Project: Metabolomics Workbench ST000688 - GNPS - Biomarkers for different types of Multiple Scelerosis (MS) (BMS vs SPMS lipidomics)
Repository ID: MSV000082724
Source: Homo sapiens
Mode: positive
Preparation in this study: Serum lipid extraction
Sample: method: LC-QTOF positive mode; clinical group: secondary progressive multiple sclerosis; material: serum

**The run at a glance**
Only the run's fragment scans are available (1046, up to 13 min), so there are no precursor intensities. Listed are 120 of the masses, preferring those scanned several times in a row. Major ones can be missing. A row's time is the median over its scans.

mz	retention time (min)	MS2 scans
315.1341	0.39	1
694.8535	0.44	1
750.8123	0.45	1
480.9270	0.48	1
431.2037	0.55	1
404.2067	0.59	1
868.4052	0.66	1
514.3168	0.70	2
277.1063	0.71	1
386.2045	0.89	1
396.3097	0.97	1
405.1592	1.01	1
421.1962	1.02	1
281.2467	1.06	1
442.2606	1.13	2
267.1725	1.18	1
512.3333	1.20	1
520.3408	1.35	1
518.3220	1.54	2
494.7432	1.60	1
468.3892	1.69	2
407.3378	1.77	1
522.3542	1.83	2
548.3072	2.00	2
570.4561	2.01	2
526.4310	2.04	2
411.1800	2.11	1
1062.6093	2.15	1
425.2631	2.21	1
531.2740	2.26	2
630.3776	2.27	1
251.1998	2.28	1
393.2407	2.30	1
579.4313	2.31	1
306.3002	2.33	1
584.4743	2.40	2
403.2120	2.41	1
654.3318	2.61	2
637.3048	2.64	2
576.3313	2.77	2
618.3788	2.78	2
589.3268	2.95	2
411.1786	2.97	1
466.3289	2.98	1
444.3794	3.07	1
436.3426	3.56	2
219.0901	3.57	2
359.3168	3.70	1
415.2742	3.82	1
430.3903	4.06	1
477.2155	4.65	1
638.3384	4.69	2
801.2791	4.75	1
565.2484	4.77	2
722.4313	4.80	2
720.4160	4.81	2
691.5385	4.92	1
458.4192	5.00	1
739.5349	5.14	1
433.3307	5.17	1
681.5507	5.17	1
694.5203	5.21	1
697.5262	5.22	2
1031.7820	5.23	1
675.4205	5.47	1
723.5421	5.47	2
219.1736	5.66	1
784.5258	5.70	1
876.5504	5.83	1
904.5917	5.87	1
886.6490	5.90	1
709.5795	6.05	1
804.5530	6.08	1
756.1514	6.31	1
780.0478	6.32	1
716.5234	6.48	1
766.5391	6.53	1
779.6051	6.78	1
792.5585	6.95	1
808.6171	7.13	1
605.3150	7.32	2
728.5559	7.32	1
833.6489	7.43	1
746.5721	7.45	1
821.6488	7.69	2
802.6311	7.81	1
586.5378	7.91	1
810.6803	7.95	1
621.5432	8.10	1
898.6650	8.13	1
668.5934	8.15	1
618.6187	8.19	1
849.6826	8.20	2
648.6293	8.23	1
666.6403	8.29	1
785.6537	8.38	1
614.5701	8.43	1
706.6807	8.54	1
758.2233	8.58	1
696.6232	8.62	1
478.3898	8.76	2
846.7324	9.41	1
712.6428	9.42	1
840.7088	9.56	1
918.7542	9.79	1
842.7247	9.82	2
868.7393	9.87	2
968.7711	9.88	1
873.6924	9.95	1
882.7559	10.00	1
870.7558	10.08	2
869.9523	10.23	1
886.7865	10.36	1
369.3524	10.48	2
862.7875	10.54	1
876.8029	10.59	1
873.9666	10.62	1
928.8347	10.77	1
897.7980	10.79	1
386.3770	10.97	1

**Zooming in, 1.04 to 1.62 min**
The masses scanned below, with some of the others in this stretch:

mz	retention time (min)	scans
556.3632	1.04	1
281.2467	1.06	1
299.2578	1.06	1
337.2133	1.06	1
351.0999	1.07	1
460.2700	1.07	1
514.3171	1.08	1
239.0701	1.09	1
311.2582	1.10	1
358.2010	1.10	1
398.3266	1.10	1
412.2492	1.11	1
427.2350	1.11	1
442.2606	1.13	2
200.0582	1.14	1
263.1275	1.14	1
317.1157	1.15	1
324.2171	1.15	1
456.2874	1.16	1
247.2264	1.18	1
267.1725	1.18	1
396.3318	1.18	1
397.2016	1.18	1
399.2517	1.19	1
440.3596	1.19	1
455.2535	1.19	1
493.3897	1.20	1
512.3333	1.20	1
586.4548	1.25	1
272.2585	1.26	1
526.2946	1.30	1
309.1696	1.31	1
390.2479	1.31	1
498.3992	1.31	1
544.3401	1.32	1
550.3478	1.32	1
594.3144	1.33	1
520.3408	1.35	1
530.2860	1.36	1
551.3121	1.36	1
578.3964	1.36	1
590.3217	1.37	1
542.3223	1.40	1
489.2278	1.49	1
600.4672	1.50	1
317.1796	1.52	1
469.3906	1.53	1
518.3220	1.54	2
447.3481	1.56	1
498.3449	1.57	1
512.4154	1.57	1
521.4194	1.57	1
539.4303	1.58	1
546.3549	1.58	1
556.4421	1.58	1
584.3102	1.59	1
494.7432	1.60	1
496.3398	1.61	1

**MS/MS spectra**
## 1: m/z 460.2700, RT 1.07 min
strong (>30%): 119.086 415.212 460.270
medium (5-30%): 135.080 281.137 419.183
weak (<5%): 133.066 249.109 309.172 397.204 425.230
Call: Ion formula probably C26H38NO6+. Confidence 0.59.

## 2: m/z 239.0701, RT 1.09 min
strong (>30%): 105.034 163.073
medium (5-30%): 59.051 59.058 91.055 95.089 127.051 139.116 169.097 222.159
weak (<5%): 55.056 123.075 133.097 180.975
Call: Composition C15H11O3+; not identified further. A better scan would help confirm this.

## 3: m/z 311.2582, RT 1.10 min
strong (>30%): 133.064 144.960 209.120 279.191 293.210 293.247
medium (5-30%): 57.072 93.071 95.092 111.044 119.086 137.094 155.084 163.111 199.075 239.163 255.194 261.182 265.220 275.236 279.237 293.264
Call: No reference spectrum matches. Formula: undetermined. Losses from the precursor: H2O to 293.247, 2 H2O to 275.236.

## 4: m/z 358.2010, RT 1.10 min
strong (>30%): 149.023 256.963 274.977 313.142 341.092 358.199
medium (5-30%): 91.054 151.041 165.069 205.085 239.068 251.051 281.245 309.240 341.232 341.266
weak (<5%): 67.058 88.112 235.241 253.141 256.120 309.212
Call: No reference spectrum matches. Formula: undetermined. Losses from the precursor: C2H7N to 313.142. By mass alone: 91.054 C7H7+.

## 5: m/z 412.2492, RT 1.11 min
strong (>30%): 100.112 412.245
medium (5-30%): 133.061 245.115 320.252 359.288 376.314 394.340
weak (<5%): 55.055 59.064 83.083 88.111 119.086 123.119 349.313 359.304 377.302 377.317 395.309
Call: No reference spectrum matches. Formula candidates: C25H34NO4+ 0.15. By mass alone: 100.112 C6H14N+.

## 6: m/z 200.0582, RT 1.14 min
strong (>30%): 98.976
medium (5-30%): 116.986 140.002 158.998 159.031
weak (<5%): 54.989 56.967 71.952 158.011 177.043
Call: Likely calcium adduct ion: CaC7H14NO3+. Confidence 0.58.

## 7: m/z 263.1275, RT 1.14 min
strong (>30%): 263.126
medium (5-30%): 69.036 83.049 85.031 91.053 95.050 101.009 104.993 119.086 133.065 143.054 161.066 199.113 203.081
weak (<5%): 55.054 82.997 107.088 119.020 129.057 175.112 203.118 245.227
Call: Ion formula probably C15H19O4+. The call may need more than this one scan.

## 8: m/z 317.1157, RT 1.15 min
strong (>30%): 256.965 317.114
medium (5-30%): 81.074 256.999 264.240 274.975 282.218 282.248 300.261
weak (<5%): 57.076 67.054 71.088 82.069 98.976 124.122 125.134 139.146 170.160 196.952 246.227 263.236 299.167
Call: Ion formula probably C14H22O6P+. May be an in-source fragment.

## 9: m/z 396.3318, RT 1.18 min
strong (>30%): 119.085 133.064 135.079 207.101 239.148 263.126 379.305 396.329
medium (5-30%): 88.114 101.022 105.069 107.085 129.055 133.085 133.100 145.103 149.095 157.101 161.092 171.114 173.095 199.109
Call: Ion C20H46NO6+, likely [M+NH4]+ of C20H42O6; structure open. Confidence 0.80. Likely class: Organooxygen compounds.
Chance of each structure for C20H42O6 [M+NH4]+: 47% 2-[2-[2-[2-(2-decoxyethoxy)ethoxy]ethoxy]ethoxy]ethanol, CCCCCCCCCCOCCOCCOCCOCCOCCO; 53% something else

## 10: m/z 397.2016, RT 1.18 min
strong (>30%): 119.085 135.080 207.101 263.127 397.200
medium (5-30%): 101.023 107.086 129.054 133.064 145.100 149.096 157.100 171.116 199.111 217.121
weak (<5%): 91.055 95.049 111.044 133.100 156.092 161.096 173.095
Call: Ion formula probably C24H29O5+. Confidence 0.58.
Chance of each structure for C24H30O6 [M+H-H2O]+: 10% Dimethyldibenzylidene sorbitol, Cc1ccc(C2OC3COC(c4ccc(C)c(C)c4)OC3C(C(O)CO)O2)cc1C; 3% Cc1cc(C)cc(C2OC3COC(c4cc(C)cc(C)c4)OC3C(C(O)CO)O2)c1; 87% something else

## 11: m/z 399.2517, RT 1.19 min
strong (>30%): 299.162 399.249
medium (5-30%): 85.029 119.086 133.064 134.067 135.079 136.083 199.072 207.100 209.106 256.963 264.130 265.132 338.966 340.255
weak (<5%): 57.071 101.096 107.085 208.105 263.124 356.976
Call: [M+H]+ of C18H39O7P; best candidate, uncertain: Tri(butoxyethyl)phosphate, CCCCOCCOP(=O)(OCCOCCCC)OCCOCCCC. Confidence 0.58. Likely class: Organic phosphoric acids and derivatives.
Chance of each structure for C18H39O7P [M+H]+: 66% Tri(butoxyethyl)phosphate, CCCCOCCOP(=O)(OCCOCCCC)OCCOCCCC; 4% tris[2-(2-methylpropoxy)ethyl] phosphate, CC(C)COCCOP(=O)(OCCOCC(C)C)OCCOCC(C)C; 30% something else

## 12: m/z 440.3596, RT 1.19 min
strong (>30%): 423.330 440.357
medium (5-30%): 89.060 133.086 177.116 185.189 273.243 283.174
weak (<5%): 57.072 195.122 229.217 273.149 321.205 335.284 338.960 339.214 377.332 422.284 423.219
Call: [M+NH4]+ of C22H46O7; a weak lead is CCCCCCCCCCOCCOCCOCCOCCOCCOCCO or something close to it. Confidence 0.59. Likely class: Organooxygen compounds.

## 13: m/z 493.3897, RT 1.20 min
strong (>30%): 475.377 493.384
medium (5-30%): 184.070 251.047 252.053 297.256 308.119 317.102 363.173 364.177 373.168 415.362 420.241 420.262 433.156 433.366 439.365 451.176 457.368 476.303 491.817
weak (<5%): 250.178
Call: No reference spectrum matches. Formula: undetermined. Losses from the precursor: H2O to 475.377, 2 H2O to 457.368, C2H4O2 to 433.366.

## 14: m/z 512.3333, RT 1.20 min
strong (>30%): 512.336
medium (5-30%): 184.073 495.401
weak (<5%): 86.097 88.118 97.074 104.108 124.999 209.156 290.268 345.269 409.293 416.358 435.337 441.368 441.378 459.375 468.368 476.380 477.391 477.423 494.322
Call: Ion C24H51NO8P+, likely [M+H]+ of C24H50NO8P; structure open. Confidence 0.73. Likely class: Glycerophospholipids.

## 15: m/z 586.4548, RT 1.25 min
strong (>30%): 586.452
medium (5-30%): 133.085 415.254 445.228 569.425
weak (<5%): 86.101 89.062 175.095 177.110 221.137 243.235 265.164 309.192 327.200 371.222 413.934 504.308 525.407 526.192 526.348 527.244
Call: Ion C29H64NO10+, likely [M+NH4]+ of C29H60O10; structure open. Confidence 0.89. Likely class: Organooxygen compounds. A better scan would help confirm this.
Chance of each structure for C29H60O10 [M+NH4]+: 16% CCCCCCCCCCCOCCOCCOCCOCCOCCOCCOCCOCCOCCO; 7% CCCCCCCCCC(C)OCCOCCOCCOCCOCCOCCOCCOCCOCCO (in silico); 77% something else

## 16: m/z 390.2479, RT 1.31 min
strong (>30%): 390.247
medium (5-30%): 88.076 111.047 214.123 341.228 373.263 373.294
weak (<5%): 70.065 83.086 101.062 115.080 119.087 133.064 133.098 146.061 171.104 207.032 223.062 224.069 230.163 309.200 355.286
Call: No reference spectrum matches. Formula: undetermined. By mass alone: 88.076 C4H10NO+, 83.086 C6H11+, 70.065 C4H8N+. Often a marker: 70.065 (proline immonium); isomers are possible.

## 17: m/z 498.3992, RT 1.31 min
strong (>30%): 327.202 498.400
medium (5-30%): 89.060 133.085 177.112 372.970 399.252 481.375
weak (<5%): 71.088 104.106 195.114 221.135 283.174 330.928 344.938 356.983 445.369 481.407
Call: Ion C25H56NO8+, likely [M+NH4]+ of C25H52O8; structure open. Confidence 0.96. Likely class: Organooxygen compounds.

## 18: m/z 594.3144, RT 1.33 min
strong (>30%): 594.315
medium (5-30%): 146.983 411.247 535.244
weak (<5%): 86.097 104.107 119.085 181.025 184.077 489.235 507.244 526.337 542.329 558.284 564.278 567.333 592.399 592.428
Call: Ion formula probably C29H50NNaO8P+.

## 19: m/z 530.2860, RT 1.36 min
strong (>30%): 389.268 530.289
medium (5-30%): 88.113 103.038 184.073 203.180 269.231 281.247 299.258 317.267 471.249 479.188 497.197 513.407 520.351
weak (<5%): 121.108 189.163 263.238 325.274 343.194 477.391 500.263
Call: Ion formula probably C26H45NO8P+. Confidence 0.67.

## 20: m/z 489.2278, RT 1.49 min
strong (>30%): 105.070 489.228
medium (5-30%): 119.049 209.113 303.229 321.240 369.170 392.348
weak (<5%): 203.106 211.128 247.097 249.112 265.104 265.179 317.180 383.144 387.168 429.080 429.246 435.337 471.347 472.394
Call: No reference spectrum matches. Formula: undetermined. By mass alone: 105.070 C8H9+.

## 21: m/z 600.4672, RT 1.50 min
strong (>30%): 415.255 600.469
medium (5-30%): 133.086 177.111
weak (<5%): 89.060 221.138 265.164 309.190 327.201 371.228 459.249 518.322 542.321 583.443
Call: [M+NH4]+ of C30H62O10; a weak lead is Polidocanol, CCCCCCCCCCCCOCCOCCOCCOCCOCCOCCOCCOCCOCCO or something close to it. Confidence 0.65. Likely class: Organooxygen compounds.

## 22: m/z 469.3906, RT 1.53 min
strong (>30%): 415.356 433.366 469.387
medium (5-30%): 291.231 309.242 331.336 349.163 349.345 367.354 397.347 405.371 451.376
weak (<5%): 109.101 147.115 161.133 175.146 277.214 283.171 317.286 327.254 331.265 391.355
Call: Ion C28H53O5+, likely [M+H]+ of C28H52O5; structure open. Confidence 0.87.

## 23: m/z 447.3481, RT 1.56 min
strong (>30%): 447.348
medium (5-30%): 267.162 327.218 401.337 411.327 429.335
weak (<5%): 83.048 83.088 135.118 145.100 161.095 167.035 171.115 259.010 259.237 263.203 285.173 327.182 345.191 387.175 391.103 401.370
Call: Ion formula probably C28H47O4+.

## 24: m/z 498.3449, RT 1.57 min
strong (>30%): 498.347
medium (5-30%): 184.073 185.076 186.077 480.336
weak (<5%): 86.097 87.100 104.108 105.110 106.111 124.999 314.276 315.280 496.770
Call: Ion formula probably C24H51NO7P+. The selected precursor is its M+2 isotope peak. Confidence 0.75.

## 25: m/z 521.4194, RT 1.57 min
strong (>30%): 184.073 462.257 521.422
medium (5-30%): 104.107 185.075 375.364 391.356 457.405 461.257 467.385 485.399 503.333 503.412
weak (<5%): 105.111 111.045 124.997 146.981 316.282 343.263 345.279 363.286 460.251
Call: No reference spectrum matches. Formula: undetermined. Losses from the precursor: 2 H2O to 485.399, 3 H2O to 467.385, CH2O2 + H2O to 457.405, C6H10O4 to 375.364. By mass alone: 111.045 C6H7O2+, 104.107 C5H14NO+. Often a marker: 104.107 (choline); isomers are possible.

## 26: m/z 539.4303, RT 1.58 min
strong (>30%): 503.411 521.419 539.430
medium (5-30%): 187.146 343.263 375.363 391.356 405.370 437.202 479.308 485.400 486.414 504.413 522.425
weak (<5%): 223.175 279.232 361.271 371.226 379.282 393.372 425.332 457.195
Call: Ion formula probably C32H59O6+. Confidence 0.77.
Chance of each structure for C32H58O6 [M+H]+: 10% 13,20-dioxodotriacontanedioic acid, O=C(O)CCCCCCCCCCCC(=O)CCCCCCC(=O)CCCCCCCCCCCC(=O)O; 90% something else

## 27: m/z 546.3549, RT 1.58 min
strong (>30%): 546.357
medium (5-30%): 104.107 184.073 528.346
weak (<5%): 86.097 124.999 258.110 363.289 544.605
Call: Fragments are those of a lysophosphatidylcholine. Mass fits LPC 20:3, C28H52NO7P, as [M+H]+. The chain is known only by its carbons and double bonds.

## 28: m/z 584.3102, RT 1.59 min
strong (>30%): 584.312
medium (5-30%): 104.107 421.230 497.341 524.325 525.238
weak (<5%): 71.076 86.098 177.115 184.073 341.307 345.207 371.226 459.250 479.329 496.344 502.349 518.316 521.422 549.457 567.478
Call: Comes out with scan 27, and the two masses fit one molecule, C28H52NO7P, as [M+H]+ there and [M+K]+ here. Tentatively the lipid LPC 20:3 (C28H52NO7P, [M+K]+). Another ion of the same compound would help confirm this. Confidence 0.66.

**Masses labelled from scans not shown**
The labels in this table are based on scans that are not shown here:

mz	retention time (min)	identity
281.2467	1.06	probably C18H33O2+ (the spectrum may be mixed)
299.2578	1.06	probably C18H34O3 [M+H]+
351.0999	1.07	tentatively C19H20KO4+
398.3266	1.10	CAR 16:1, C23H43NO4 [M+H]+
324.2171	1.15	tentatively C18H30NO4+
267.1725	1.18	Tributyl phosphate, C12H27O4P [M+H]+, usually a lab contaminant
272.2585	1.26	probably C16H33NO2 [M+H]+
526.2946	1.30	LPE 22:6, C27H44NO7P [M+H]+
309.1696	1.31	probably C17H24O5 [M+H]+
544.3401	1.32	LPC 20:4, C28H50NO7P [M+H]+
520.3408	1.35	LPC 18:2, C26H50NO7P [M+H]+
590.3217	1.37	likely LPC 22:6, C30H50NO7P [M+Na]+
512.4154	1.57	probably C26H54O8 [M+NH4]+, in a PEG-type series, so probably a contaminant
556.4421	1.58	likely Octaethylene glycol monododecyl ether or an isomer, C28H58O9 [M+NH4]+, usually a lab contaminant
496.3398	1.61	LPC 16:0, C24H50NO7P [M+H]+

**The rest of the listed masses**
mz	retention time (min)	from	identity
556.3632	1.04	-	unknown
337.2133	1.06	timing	probably [M+K]+ of the molecule that gives 299.2578 (C18H34O3)
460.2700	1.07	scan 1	tentatively C26H38NO6+
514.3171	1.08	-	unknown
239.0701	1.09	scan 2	probably C15H11O3+
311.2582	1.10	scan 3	unknown
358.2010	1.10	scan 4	unknown
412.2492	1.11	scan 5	unknown
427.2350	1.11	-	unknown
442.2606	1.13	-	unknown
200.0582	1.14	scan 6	probably a calcium adduct ion
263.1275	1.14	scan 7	tentatively C15H19O4+
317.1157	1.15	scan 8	tentatively C14H22O6P+
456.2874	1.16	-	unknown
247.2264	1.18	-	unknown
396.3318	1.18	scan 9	probably C20H42O6 [M+NH4]+
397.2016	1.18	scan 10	tentatively C24H29O5+
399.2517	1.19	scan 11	tentatively Tri(butoxyethyl)phosphate, C18H39O7P [M+H]+, usually a lab contaminant
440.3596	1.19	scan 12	tentatively CCCCCCCCCCOCCOCCOCCOCCOCCOCCO or an isomer, C22H46O7 [M+NH4]+, usually a lab contaminant
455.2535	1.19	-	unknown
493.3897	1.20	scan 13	unknown
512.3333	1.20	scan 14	probably C24H50NO8P [M+H]+
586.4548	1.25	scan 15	probably C29H60O10 [M+NH4]+
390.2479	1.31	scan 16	unknown
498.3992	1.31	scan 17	probably C25H52O8 [M+NH4]+
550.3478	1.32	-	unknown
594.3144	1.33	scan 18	tentatively C29H50NNaO8P+
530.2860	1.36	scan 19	tentatively C26H45NO8P+
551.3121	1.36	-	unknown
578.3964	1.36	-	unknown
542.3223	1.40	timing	probably [M+Na]+ of the molecule that gives 520.3408 (LPC 18:2)
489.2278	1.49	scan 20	unknown
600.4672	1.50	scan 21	tentatively Polidocanol or an isomer, C30H62O10 [M+NH4]+, usually a lab contaminant
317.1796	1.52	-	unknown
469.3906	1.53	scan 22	probably C28H52O5 [M+H]+
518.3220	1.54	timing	probably [M+Na]+ of the molecule that gives 496.3398 (LPC 16:0)
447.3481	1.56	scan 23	tentatively C28H47O4+
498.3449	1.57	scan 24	perhaps an isotope peak of C24H51NO7P+
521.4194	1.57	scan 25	unknown
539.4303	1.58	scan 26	tentatively C32H59O6+
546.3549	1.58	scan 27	LPC 20:3, C28H52NO7P [M+H]+
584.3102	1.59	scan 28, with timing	probably [M+K]+ of the molecule that gives 546.3549 (LPC 20:3)
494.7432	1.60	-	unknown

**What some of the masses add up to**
- At 1.06 min, 2 masses probably come from one molecule, C18H34O3: 299.2578 [M+H]+ and 337.2133 [M+K]+.
- At 1.35 min, 2 masses probably come from one molecule, LPC 18:2 (C26H50NO7P): 520.3408 [M+H]+ and 542.3223 [M+Na]+.
- At 1.58 min, 2 masses probably come from one molecule, LPC 20:3 (C28H52NO7P): 546.3549 [M+H]+ and 584.3102 [M+K]+.
- At 1.61 min, 2 masses probably come from one molecule, LPC 16:0 (C24H50NO7P): 496.3398 [M+H]+ and 518.3220 [M+Na]+.